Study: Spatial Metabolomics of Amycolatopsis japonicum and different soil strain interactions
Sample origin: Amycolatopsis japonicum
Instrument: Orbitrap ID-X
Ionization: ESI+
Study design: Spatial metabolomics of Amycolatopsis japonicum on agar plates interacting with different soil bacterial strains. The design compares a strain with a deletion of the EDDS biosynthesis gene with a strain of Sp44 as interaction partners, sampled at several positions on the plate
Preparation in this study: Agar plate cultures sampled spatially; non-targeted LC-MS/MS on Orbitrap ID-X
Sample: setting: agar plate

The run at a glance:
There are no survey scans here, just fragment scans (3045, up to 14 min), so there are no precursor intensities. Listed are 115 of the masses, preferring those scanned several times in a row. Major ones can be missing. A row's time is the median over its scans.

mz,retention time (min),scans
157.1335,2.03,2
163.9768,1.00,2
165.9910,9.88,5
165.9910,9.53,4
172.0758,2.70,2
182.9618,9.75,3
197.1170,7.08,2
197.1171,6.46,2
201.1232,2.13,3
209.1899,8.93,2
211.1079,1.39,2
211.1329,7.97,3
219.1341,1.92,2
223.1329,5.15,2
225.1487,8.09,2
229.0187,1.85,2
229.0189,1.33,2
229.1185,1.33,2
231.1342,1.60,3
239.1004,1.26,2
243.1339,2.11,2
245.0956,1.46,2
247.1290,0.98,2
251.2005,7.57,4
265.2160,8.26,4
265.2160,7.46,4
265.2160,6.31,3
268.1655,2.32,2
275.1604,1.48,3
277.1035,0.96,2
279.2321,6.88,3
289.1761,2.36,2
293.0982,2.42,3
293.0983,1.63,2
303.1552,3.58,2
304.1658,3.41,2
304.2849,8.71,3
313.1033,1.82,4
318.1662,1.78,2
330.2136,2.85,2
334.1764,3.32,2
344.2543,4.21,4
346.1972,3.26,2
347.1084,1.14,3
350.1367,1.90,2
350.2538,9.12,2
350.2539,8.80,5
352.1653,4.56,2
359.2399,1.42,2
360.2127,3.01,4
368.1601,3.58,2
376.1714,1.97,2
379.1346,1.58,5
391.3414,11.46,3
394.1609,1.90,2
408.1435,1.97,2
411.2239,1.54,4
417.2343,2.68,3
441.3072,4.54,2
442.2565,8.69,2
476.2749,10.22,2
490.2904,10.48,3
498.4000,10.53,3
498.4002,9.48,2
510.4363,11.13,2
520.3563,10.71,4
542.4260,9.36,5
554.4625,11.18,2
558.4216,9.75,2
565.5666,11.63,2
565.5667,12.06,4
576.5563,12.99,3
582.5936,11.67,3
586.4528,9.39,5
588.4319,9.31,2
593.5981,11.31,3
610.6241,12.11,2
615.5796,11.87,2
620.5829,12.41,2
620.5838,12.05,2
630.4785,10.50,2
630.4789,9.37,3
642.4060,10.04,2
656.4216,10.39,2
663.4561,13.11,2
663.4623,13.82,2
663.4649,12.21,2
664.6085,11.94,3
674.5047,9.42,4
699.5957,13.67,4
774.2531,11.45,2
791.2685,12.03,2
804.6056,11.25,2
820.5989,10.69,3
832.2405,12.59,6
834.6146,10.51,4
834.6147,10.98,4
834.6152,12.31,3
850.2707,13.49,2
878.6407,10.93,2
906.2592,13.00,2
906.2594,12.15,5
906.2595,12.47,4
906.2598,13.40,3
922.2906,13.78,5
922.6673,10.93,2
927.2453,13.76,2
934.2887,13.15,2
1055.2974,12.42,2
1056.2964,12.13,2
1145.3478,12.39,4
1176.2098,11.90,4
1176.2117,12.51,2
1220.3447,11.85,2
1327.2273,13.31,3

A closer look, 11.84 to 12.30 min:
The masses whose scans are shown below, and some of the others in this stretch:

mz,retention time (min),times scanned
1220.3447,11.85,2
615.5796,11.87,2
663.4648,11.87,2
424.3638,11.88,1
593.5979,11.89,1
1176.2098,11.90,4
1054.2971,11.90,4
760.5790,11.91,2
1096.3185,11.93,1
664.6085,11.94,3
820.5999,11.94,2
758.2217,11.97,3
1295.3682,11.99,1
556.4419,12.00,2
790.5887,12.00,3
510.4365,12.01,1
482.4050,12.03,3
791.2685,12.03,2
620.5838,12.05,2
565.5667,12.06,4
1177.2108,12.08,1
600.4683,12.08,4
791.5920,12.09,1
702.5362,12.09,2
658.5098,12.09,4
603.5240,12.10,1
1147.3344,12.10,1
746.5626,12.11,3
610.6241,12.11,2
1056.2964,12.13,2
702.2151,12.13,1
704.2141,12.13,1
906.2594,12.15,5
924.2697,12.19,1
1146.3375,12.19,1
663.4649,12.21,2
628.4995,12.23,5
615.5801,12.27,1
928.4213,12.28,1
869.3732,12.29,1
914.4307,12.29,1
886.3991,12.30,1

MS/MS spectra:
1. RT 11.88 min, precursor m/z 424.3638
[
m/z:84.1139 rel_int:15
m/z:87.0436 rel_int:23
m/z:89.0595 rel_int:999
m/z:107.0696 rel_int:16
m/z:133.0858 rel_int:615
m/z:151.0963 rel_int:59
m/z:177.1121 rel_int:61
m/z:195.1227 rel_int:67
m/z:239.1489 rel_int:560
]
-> Likely Laureth-5, CCCCCCCCCCCCOCCOCCOCCOCCOCCO or a close isomer (C22H46O6, [M+NH4]+). Confidence 0.78. Class: Organooxygen compounds.
Peaks:
151.0963 C6H15O4+
195.1227 C8H19O5+
239.1489 C10H23O6+
Structure candidates for C22H46O6 [M+NH4]+, most likely first:
0.49 Laureth-5, CCCCCCCCCCCCOCCOCCOCCOCCOCCO
0.17 CCCCCCCCCCC(C)OCCOCCOCCOCCOCCO
0.09 CCCCCCCCCC(CC)OCCOCCOCCOCCOCCO
0.04 CCCCCCCC(CCCC)OCCOCCOCCOCCOCCO
0.21 not listed

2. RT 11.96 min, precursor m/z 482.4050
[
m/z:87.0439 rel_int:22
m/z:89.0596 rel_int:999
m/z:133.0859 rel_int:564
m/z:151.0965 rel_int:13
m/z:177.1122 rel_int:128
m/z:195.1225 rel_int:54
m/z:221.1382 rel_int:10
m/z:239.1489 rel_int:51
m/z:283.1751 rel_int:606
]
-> Ion C25H56NO7+, likely [M+NH4]+ of C25H52O7; structure open. Confidence 0.89. Class: Organooxygen compounds.
Peaks:
195.1225 C8H19O5+
239.1489 C10H23O6+
283.1751 C12H27O7+
Structure candidates for C25H52O7 [M+NH4]+, most likely first:
0.27 CCCCCCCCCCCCCOCCOCCOCCOCCOCCOCCO
0.08 CCCCCCCCCCCC(C)OCCOCCOCCOCCOCCOCCO (in silico)
0.65 not listed

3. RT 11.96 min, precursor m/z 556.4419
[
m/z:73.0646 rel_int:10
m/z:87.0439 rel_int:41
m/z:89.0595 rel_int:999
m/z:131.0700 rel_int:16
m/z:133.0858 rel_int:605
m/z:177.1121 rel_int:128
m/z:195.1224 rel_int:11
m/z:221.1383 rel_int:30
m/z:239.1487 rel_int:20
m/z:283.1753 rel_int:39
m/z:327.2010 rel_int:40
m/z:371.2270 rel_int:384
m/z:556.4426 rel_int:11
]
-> Likely Octaethylene glycol monododecyl ether, CCCCCCCCCCCCOCCOCCOCCOCCOCCOCCOCCOCCO or a close isomer (C28H58O9, [M+NH4]+). Confidence 0.71. Class: Organooxygen compounds.
Peaks:
87.0439 C4H7O2+
89.0595 C4H9O2+
133.0858 C6H13O3+
177.1121 C8H17O4+
327.2010 C14H31O8+
371.2270 C16H35O9+
556.4426 C28H62NO9+ (precursor)

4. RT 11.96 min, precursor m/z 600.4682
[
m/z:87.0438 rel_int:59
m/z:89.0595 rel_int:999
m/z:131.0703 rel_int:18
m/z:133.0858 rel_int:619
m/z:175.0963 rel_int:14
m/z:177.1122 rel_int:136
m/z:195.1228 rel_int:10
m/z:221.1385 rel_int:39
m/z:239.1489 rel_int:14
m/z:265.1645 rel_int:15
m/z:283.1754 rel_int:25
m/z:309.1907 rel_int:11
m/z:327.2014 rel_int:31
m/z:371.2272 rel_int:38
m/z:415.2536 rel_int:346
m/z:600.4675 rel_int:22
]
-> Likely Polidocanol, CCCCCCCCCCCCOCCOCCOCCOCCOCCOCCOCCOCCOCCO or a close isomer (C30H62O10, [M+NH4]+). Confidence 0.86. Class: Organooxygen compounds.
Peaks:
87.0438 C4H7O2+
89.0595 C4H9O2+
133.0858 C6H13O3+
177.1122 C8H17O4+
415.2536 C18H39O10+
600.4675 C30H66NO10+ (precursor)

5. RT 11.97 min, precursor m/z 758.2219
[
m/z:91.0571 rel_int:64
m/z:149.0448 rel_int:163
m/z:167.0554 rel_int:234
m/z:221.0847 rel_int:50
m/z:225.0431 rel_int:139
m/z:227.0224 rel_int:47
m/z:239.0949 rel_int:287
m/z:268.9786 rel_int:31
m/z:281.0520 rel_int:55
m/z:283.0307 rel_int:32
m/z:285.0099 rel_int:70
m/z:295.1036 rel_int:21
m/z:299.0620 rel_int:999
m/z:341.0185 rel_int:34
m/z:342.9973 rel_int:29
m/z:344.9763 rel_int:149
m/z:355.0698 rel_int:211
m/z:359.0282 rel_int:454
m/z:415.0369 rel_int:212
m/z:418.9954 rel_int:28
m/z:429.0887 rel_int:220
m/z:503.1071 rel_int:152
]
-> Reads as siloxane background ion. Confidence 0.95.

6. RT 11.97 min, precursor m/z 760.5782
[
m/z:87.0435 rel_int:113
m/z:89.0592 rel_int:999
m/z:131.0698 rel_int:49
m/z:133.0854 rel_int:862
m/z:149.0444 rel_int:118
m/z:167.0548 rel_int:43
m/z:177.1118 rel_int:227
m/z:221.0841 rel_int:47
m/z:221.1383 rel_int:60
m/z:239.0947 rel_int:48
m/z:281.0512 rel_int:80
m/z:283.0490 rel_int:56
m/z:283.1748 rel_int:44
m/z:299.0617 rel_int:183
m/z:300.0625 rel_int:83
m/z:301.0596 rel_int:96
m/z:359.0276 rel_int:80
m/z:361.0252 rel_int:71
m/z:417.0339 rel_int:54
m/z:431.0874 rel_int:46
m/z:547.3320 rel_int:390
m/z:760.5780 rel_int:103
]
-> Tentative composition C38H82NO13+. Confidence 0.59.
Peaks:
87.0435 C4H7O2+
89.0592 C4H9O2+
131.0698 C6H11O3+
133.0854 C6H13O3+
149.0444 C5H9O5+
167.0548 C5H11O6+
177.1118 C8H17O4+
221.1383 C10H21O5+
283.1748 C12H27O7+
547.3320 C24H51O13+
760.5780 C38H82NO13+ (precursor)

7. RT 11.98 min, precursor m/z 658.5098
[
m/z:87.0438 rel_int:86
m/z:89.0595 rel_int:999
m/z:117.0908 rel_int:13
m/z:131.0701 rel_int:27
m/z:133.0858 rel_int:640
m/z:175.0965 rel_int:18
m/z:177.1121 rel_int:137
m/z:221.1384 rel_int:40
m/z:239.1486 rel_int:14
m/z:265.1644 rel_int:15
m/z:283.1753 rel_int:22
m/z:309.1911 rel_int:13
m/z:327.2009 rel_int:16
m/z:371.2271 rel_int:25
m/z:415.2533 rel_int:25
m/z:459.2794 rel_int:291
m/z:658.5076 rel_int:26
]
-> Ion C33H72NO11+, likely [M+NH4]+ of C33H68O11; structure open. Confidence 0.78. Class: Organooxygen compounds.
Peaks:
87.0438 C4H7O2+
89.0595 C4H9O2+
133.0858 C6H13O3+
177.1121 C8H17O4+
221.1384 C10H21O5+
459.2794 C20H43O11+
658.5076 C33H72NO11+ (precursor)
Structure candidates for C33H68O11 [M+NH4]+, most likely first:
0.23 C13-Alcohol-10-ethoxylate, CCCCCCCCCCCCCOCCOCCOCCOCCOCCOCCOCCOCCOCCOCCO
0.20 CCCCCCCCCCCC(C)OCCOCCOCCOCCOCCOCCOCCOCCOCCOCCO
0.05 CC(C)CCCCCCCCCCOCCOCCOCCOCCOCCOCCOCCOCCOCCOCCO
0.52 not listed

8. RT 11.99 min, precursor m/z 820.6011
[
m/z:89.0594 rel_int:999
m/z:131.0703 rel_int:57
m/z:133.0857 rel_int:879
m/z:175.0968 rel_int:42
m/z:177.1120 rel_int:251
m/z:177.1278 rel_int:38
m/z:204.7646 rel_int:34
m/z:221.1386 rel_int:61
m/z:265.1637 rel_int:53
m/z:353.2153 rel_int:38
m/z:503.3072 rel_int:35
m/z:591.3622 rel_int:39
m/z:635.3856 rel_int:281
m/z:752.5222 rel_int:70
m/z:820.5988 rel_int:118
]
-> Small ions: 133.0857 C6H13O3+, 131.0703 C6H11O3+, 89.0594 C4H9O2+. Possible markers: 133.0857 (polyethylene glycol unit), 89.0594 (polyethylene glycol unit). Formula: undetermined. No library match.

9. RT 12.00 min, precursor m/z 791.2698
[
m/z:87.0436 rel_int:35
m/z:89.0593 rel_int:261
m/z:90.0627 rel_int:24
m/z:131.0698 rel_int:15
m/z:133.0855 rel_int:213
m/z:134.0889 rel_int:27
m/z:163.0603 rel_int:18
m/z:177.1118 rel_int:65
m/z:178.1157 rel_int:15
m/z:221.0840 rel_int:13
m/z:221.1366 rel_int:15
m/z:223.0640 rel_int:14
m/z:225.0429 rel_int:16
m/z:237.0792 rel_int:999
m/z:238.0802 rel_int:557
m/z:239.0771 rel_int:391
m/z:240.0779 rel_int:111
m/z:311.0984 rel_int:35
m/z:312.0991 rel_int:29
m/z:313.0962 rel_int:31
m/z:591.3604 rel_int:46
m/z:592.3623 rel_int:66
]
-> Small ions: 133.0855 C6H13O3+, 89.0593 C4H9O2+. Possible markers: 133.0855 (polyethylene glycol unit), 89.0593 (polyethylene glycol unit). Formula: undetermined. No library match.

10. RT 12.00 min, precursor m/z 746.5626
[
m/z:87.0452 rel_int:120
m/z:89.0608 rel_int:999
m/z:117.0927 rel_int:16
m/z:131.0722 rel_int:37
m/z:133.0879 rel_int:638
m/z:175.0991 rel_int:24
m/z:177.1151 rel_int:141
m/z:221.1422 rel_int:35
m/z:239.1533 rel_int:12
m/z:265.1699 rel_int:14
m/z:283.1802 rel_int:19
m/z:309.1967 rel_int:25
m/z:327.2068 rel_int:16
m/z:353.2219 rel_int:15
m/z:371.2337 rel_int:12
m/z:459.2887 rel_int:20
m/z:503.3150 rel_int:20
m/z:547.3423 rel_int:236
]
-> Tentative composition C37H80NO13+.

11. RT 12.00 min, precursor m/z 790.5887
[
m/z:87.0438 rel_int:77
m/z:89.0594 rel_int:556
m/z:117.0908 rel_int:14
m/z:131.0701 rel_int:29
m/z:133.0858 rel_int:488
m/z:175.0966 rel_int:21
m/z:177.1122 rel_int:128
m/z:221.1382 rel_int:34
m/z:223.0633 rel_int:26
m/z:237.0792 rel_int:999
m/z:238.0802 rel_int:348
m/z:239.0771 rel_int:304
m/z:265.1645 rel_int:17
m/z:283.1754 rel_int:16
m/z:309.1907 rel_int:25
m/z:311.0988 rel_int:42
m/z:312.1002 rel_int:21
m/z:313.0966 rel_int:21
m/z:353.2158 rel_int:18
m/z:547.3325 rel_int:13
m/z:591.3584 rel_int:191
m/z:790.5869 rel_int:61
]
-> Tentative composition C39H84NO14+. This spectrum alone may not be enough to confirm it.

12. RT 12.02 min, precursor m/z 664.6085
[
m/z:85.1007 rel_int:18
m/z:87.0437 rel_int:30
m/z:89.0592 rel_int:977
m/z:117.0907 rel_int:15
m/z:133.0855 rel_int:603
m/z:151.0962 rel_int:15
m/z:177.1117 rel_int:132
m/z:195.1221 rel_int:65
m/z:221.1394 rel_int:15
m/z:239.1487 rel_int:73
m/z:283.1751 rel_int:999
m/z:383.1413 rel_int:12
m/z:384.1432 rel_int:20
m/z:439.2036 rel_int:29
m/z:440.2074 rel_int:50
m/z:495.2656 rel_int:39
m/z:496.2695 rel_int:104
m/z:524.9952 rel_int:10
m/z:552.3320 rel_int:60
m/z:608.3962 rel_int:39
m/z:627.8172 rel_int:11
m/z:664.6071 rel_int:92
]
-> Tentative composition C38H82NO7+. Confidence 0.63.
Peaks:
195.1221 C8H19O5+
239.1487 C10H23O6+
283.1751 C12H27O7+
664.6071 C38H82NO7+ (precursor)
Structure candidates for C38H78O7 [M+NH4]+, most likely first:
0.13 CCCCCCCCCCCCCOCCOCCOCCOCCOCCOCCOCCCCCCCCCCCCC
0.06 CCCCCCCCCCCCCCCCCCCCCCCCCCOCCOCCOCCOCCOCCOCCO (in silico)
0.81 not listed

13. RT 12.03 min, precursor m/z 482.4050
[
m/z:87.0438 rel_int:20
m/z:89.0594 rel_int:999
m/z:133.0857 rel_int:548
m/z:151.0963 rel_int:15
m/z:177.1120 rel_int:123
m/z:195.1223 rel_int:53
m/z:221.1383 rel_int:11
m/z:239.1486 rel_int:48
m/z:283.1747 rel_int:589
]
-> Ion C25H56NO7+, likely [M+NH4]+ of C25H52O7; structure open. Confidence 0.89. Class: Organooxygen compounds.
Peaks:
195.1223 C8H19O5+
239.1486 C10H23O6+
283.1747 C12H27O7+
Structure candidates for C25H52O7 [M+NH4]+, most likely first:
0.27 CCCCCCCCCCCCCOCCOCCOCCOCCOCCOCCO
0.08 CCCCCCCCCCCC(C)OCCOCCOCCOCCOCCOCCO (in silico)
0.65 not listed

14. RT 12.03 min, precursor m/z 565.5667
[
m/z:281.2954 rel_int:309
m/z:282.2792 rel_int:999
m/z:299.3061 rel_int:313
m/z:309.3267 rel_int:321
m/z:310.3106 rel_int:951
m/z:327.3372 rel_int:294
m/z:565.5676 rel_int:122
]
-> Tentatively N-[2-(hexadecanoylamino)ethyl]octadecanamide, CCCCCCCCCCCCCCCCCC(=O)NCCNC(=O)CCCCCCCCCCCCCCC or a related isomer (C36H72N2O2, [M+H]+). Confidence 0.65. Class: Fatty Acyls.
Peaks:
281.2954 C18H37N2+
282.2792 C18H36NO+
299.3061 C18H39N2O+
309.3267 C20H41N2+
310.3106 C20H40NO+
327.3372 C20H43N2O+
565.5676 C36H73N2O2+ (precursor)

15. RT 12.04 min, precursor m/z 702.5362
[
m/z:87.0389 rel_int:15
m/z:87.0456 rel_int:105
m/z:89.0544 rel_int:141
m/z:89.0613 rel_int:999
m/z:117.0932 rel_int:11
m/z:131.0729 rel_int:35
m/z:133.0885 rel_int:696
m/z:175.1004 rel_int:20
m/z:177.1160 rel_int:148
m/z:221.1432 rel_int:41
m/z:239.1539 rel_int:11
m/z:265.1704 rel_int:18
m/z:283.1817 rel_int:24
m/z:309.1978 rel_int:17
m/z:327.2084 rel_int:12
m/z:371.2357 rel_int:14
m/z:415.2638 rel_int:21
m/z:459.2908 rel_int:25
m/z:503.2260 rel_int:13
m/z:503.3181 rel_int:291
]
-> Tentative composition C35H76NO12+. Some main peaks are unassigned, so the spectrum may be mixed.

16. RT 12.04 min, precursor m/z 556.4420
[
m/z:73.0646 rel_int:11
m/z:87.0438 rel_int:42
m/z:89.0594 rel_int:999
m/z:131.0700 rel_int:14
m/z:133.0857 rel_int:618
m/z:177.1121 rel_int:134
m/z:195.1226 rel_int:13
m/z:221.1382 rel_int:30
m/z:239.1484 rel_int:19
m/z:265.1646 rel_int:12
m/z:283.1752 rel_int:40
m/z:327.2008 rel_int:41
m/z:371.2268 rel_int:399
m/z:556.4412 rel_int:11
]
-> Likely Octaethylene glycol monododecyl ether, CCCCCCCCCCCCOCCOCCOCCOCCOCCOCCOCCOCCO or a close isomer (C28H58O9, [M+NH4]+). Confidence 0.71. Class: Organooxygen compounds.
Peaks:
87.0438 C4H7O2+
89.0594 C4H9O2+
133.0857 C6H13O3+
177.1121 C8H17O4+
283.1752 C12H27O7+
327.2008 C14H31O8+
371.2268 C16H35O9+
556.4412 C28H62NO9+ (precursor)

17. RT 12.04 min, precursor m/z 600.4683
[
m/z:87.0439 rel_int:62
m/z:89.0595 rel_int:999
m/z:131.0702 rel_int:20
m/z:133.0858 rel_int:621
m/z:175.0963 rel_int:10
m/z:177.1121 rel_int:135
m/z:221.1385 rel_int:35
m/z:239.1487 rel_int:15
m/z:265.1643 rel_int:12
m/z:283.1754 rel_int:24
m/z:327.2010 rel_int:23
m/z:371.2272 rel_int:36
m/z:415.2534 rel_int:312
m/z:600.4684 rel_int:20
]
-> Likely Polidocanol, CCCCCCCCCCCCOCCOCCOCCOCCOCCOCCOCCOCCOCCO or a close isomer (C30H62O10, [M+NH4]+). Confidence 0.86. Class: Organooxygen compounds.
Peaks:
87.0439 C4H7O2+
89.0595 C4H9O2+
133.0858 C6H13O3+
177.1121 C8H17O4+
415.2534 C18H39O10+
600.4684 C30H66NO10+ (precursor)

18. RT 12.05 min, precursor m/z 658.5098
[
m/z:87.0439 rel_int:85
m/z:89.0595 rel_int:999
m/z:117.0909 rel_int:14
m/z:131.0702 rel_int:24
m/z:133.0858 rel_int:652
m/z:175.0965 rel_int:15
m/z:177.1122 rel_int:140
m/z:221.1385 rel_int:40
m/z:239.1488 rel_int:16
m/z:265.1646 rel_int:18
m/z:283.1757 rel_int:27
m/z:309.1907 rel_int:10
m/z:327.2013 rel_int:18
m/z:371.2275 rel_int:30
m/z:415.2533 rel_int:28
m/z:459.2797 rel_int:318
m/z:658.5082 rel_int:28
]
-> Ion C33H72NO11+, likely [M+NH4]+ of C33H68O11; structure open. Confidence 0.78. Class: Organooxygen compounds.
Peaks:
87.0439 C4H7O2+
89.0595 C4H9O2+
133.0858 C6H13O3+
177.1122 C8H17O4+
459.2797 C20H43O11+
658.5082 C33H72NO11+ (precursor)
Structure candidates for C33H68O11 [M+NH4]+, most likely first:
0.23 C13-Alcohol-10-ethoxylate, CCCCCCCCCCCCCOCCOCCOCCOCCOCCOCCOCCOCCOCCOCCO
0.20 CCCCCCCCCCCC(C)OCCOCCOCCOCCOCCOCCOCCOCCOCCOCCO
0.05 CC(C)CCCCCCCCCCOCCOCCOCCOCCOCCOCCOCCOCCOCCOCCO
0.52 not listed

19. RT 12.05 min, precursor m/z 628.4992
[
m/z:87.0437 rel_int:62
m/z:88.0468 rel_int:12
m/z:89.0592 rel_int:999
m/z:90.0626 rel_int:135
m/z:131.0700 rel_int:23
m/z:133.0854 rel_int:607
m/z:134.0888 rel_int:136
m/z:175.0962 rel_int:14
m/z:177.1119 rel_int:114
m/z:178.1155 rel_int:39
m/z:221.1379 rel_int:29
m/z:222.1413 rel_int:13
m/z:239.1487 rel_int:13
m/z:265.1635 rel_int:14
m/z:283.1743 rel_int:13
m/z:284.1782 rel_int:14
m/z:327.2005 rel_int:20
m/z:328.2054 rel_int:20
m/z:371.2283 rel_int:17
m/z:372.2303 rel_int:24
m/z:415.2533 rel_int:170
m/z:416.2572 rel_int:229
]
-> Ion C32H70NO10+, likely [M+NH4]+ of C32H66O10; structure open. Confidence 0.80. Class: Organooxygen compounds.
Peaks:
87.0437 C4H7O2+
89.0592 C4H9O2+
133.0854 C6H13O3+
177.1119 C8H17O4+
415.2533 C18H39O10+
Structure candidates for C32H66O10 [M+NH4]+, most likely first:
0.22 CCCCCCCCCCCCCCOCCOCCOCCOCCOCCOCCOCCOCCOCCO
0.04 CCCCCCCCCCCCC(C)OCCOCCOCCOCCOCCOCCOCCOCCOCCO (in silico)
0.74 not listed

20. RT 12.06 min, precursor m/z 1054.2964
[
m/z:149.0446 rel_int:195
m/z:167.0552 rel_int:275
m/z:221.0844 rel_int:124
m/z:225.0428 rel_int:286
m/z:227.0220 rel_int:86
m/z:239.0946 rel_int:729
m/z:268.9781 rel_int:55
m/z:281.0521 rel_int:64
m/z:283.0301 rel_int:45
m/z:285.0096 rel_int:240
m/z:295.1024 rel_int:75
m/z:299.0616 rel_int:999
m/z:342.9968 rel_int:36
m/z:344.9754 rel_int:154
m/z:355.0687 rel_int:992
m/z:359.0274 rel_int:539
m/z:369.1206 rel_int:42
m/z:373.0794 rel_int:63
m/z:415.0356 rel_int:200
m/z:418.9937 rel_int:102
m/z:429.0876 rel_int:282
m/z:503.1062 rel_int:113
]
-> Reads as siloxane background ion. Confidence 0.95.

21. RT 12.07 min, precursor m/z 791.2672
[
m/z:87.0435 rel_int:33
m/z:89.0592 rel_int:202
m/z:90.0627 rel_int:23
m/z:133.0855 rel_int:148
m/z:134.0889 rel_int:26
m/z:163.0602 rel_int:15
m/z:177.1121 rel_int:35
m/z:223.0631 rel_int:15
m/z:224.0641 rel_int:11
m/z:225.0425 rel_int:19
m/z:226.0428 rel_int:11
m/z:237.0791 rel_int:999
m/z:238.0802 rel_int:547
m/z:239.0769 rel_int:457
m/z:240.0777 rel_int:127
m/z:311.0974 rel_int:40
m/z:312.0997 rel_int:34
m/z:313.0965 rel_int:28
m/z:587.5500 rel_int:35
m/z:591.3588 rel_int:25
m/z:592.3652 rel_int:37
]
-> Small ions: 133.0855 C6H13O3+, 89.0592 C4H9O2+. Possible markers: 89.0592 (polyethylene glycol unit). Formula: undetermined. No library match.

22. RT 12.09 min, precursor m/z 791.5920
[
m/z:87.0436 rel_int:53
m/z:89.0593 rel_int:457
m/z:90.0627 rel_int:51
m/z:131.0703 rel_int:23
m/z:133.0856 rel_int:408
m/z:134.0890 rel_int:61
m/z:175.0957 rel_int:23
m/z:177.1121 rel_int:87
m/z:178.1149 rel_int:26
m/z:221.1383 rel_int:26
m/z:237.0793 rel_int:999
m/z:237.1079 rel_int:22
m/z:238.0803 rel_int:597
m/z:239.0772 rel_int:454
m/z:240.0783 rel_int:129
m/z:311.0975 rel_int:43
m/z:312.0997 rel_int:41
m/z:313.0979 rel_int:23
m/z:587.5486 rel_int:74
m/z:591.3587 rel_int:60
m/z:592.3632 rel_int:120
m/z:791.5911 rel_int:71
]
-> Tentative composition C39H84NO14+. The selected precursor is its M+1 isotope peak.

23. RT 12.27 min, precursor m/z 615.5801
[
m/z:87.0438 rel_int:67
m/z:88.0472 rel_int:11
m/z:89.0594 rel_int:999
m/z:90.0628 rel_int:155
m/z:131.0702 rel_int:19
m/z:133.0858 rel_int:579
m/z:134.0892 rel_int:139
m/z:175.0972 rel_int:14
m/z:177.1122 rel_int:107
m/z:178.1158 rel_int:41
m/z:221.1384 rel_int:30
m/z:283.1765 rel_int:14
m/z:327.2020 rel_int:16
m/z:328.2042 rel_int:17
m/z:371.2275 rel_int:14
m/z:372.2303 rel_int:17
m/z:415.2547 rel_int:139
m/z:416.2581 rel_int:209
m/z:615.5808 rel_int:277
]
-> Tentatively CCCCCCCCCCCCCCCCCC(=O)NCCNC(=O)CCCCCCCCCCCCCCCCC or a related isomer (C38H76N2O2, [M+Na]+). Confidence 0.69. Class: Fatty Acyls. Another ion of the same compound would help confirm this.
Peaks:
87.0438 C4H7O2+
615.5808 C38H76N2NaO2+ (precursor)

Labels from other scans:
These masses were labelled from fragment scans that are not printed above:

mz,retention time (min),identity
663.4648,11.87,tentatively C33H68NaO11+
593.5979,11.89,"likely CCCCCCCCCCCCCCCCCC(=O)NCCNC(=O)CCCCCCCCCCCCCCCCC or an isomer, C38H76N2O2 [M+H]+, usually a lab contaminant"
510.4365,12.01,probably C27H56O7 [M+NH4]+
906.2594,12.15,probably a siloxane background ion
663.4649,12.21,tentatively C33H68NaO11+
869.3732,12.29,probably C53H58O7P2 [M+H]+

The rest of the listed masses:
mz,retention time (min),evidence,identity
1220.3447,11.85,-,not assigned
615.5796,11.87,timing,"probably [M+Na]+ of the molecule that gives 593.5979 (C38H76N2O2), usually a lab contaminant"
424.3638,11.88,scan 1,"likely Laureth-5 or an isomer, C22H46O6 [M+NH4]+, usually a lab contaminant"
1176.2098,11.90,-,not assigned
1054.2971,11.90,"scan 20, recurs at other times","probably a siloxane background ion (perhaps background, or a peak's tail)"
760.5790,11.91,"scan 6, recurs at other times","tentatively C38H82NO13+ (perhaps background, or a peak's tail)"
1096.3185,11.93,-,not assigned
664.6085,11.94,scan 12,tentatively C38H82NO7+
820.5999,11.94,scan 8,not assigned
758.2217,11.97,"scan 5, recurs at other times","probably a siloxane background ion (perhaps background, or a peak's tail)"
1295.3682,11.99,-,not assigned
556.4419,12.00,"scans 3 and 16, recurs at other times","likely Octaethylene glycol monododecyl ether or an isomer, C28H58O9 [M+NH4]+, usually a lab contaminant (perhaps background, or a peak's tail)"
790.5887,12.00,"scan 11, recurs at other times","tentatively C39H84NO14+ (perhaps background, or a peak's tail)"
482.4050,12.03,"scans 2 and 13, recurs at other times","probably C25H52O7 [M+NH4]+ (perhaps background, or a peak's tail)"
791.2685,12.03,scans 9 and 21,not assigned
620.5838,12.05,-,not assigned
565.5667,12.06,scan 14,"tentatively N-[2-(hexadecanoylamino)ethyl]octadecanamide or an isomer, C36H72N2O2 [M+H]+, usually a lab contaminant"
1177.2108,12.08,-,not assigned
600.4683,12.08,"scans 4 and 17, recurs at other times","likely Polidocanol or an isomer, C30H62O10 [M+NH4]+, usually a lab contaminant (perhaps background, or a peak's tail)"
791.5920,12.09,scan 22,perhaps an isotope peak of C39H84NO14+
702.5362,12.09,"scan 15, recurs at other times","tentatively C35H76NO12+ (the spectrum may be mixed) (perhaps background, or a peak's tail)"
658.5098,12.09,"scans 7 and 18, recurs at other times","probably C33H68O11 [M+NH4]+ (perhaps background, or a peak's tail)"
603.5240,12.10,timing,"probably [M+K]+ of the molecule that gives 565.5667 (tentatively N-[2-(hexadecanoylamino)ethyl]octadecanamide or an isomer), usually a lab contaminant"
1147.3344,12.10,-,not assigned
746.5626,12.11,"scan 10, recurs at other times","tentatively C37H80NO13+ (perhaps background, or a peak's tail)"
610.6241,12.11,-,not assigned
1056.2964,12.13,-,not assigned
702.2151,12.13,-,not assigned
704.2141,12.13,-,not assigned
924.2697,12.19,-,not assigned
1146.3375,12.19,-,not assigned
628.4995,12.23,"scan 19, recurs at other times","probably C32H66O10 [M+NH4]+ (perhaps background, or a peak's tail)"
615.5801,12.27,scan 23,"tentatively CCCCCCCCCCCCCCCCCC(=O)NCCNC(=O)CCCCCCCCCCCCCCCCC or an isomer, C38H76N2O2 [M+Na]+, usually a lab contaminant"
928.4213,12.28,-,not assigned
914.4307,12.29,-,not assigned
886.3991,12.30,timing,probably [M+NH4]+ of the molecule that gives 869.3732 (C53H58O7P2)

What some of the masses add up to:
- At 11.89 min, 2 masses probably come from one molecule, likely CCCCCCCCCCCCCCCCCC(=O)NCCNC(=O)CCCCCCCCCCCCCCCCC or an isomer (C38H76N2O2), usually a lab contaminant: 593.5979 [M+H]+ and 615.5796 [M+Na]+.
- At 12.06 min, 2 masses probably come from one molecule, tentatively N-[2-(hexadecanoylamino)ethyl]octadecanamide or an isomer (C36H72N2O2), usually a lab contaminant: 565.5667 [M+H]+ and 603.5240 [M+K]+.
- At 12.29 min, 2 masses probably come from one molecule, C53H58O7P2: 869.3732 [M+H]+ and 886.3991 [M+NH4]+.